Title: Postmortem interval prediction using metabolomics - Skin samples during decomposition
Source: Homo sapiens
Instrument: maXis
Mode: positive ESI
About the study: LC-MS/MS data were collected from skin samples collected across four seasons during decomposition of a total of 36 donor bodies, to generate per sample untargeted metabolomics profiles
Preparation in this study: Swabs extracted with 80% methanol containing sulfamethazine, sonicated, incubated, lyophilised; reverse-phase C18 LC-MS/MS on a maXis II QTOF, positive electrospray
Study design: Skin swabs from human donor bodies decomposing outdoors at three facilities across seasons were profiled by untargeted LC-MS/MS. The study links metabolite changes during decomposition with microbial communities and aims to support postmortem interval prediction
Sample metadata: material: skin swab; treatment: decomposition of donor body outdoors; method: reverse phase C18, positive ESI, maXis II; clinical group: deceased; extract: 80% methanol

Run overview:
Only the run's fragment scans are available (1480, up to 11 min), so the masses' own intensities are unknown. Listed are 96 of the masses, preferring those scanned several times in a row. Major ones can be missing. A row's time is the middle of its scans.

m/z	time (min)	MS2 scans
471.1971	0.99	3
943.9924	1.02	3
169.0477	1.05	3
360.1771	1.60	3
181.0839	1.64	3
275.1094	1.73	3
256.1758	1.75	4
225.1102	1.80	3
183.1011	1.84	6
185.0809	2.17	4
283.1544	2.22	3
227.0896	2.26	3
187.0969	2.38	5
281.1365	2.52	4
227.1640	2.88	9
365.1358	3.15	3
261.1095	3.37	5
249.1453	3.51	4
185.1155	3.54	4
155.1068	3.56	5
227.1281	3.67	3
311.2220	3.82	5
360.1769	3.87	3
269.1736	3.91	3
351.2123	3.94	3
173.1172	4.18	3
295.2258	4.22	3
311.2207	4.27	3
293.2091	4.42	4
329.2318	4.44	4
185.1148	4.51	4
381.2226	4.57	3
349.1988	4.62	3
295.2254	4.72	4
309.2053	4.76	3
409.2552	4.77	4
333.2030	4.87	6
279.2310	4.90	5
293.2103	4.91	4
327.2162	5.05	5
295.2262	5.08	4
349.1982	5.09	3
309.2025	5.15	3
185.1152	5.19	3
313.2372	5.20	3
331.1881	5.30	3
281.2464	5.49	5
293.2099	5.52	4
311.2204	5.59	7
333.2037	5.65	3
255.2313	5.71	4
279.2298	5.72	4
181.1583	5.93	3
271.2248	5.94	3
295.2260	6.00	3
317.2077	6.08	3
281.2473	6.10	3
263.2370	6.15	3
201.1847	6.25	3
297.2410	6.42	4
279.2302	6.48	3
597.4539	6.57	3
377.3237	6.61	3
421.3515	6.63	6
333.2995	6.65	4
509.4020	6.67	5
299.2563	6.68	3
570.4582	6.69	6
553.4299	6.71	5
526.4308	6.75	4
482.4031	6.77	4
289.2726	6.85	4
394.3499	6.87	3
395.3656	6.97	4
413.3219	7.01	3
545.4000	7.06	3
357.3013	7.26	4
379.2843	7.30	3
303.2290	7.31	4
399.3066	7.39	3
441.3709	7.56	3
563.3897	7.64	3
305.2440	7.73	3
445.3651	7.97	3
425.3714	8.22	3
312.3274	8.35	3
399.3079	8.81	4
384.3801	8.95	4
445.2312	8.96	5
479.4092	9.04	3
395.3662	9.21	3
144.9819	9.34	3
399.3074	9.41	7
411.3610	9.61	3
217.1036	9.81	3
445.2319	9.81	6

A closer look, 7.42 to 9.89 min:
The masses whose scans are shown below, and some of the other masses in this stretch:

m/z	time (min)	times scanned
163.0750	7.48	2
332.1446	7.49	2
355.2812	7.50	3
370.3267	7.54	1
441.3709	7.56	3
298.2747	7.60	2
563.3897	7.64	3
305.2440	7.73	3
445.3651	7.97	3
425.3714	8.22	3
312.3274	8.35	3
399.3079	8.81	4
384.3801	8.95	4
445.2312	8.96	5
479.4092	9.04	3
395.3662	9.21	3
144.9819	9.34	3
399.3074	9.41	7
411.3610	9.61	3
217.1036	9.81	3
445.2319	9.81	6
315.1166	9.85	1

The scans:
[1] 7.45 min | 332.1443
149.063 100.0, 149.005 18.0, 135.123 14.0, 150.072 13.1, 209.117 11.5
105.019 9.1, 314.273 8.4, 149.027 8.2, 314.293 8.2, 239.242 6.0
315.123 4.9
Ion formula C18H22NO5+; adduct and structure open. This scan alone may not settle the call. Some main peaks are unassigned, so the spectrum may be mixed.

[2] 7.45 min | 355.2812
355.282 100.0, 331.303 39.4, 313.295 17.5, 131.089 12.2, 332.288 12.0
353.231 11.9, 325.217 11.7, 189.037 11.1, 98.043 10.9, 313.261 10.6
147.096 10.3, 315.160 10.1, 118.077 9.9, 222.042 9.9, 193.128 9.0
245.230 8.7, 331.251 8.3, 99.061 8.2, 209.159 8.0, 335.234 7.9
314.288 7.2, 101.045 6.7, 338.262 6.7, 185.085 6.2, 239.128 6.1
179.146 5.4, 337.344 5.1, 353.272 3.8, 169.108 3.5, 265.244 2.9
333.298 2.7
Ion formula probably C21H39O4+. This scan alone may not settle the call. Some main peaks are unassigned, so the spectrum may be mixed.

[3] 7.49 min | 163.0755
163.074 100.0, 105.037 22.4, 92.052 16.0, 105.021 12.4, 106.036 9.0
Ion formula probably C10H11O2+. This scan alone may not settle the call.

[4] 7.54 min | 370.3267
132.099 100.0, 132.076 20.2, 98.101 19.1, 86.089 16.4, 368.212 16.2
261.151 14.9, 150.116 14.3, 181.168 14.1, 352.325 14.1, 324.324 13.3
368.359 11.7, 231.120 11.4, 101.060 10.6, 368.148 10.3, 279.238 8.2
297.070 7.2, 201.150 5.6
Neutral losses: CH2O2 to 324.324. Ion formula C22H44NO3+; adduct and structure open. This scan alone may not settle the call. Some main peaks are unassigned, so the spectrum may be mixed.

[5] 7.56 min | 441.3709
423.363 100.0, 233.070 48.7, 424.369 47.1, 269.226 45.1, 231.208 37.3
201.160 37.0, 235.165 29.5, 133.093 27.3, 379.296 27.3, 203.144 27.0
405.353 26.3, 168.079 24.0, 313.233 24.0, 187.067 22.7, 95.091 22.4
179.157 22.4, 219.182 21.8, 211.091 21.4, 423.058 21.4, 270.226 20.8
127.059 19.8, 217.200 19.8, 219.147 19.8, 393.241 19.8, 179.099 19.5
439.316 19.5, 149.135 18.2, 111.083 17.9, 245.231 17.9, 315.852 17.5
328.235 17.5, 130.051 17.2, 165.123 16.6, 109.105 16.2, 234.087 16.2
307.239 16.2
Neutral losses: H2O to 423.363, 2 H2O to 405.353. Ion formula probably C30H49O2+. Some main peaks are unassigned, so the spectrum may be mixed.

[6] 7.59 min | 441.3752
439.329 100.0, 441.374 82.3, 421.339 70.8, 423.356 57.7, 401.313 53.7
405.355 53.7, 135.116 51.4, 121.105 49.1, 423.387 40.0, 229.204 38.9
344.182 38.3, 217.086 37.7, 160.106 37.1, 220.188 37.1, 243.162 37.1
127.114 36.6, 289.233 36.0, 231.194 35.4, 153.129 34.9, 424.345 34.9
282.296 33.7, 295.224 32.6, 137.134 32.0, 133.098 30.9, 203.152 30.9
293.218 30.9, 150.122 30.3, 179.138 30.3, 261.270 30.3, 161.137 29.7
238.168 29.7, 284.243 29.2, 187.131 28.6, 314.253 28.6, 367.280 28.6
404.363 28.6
Neutral losses: 2 H2O to 405.355. Ion formula probably C30H49O2+. This scan alone may not settle the call. Some main peaks are unassigned, so the spectrum may be mixed.

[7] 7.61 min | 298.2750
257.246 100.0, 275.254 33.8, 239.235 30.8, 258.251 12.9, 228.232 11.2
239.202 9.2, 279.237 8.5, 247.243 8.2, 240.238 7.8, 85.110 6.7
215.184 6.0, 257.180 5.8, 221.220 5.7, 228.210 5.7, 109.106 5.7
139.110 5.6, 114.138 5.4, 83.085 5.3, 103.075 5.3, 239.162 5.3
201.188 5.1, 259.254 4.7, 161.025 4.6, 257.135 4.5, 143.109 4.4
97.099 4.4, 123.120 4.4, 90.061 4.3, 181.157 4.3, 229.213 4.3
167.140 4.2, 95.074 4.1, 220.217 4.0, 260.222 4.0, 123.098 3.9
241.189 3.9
Ion formula probably C18H36NO2+.

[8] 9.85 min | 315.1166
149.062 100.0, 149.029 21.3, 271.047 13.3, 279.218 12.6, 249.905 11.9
Formula candidates: C17H19N2O2S+, score 0.12.

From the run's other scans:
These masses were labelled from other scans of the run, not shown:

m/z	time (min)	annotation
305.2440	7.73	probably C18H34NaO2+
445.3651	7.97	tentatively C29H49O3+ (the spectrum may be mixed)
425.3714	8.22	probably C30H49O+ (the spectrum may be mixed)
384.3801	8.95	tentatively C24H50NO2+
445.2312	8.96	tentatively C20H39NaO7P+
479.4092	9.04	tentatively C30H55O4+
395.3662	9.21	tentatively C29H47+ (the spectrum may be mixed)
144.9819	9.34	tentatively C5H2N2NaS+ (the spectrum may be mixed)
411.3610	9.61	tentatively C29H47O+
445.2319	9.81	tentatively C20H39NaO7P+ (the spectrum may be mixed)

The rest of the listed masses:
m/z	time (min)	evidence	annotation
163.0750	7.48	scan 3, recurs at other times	tentatively C10H11O2+ (perhaps background, or a peak's tail)
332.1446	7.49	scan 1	probably C18H22NO5+ (the spectrum may be mixed)
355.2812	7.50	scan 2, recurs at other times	tentatively C21H39O4+ (the spectrum may be mixed) (perhaps background, or a peak's tail)
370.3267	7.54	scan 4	probably C22H44NO3+ (the spectrum may be mixed)
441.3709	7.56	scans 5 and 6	tentatively C30H49O2+ (the spectrum may be mixed)
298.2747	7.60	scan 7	tentatively C18H36NO2+
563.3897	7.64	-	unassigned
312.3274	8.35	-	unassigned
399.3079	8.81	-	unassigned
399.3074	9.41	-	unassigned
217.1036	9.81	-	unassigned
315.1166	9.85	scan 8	unassigned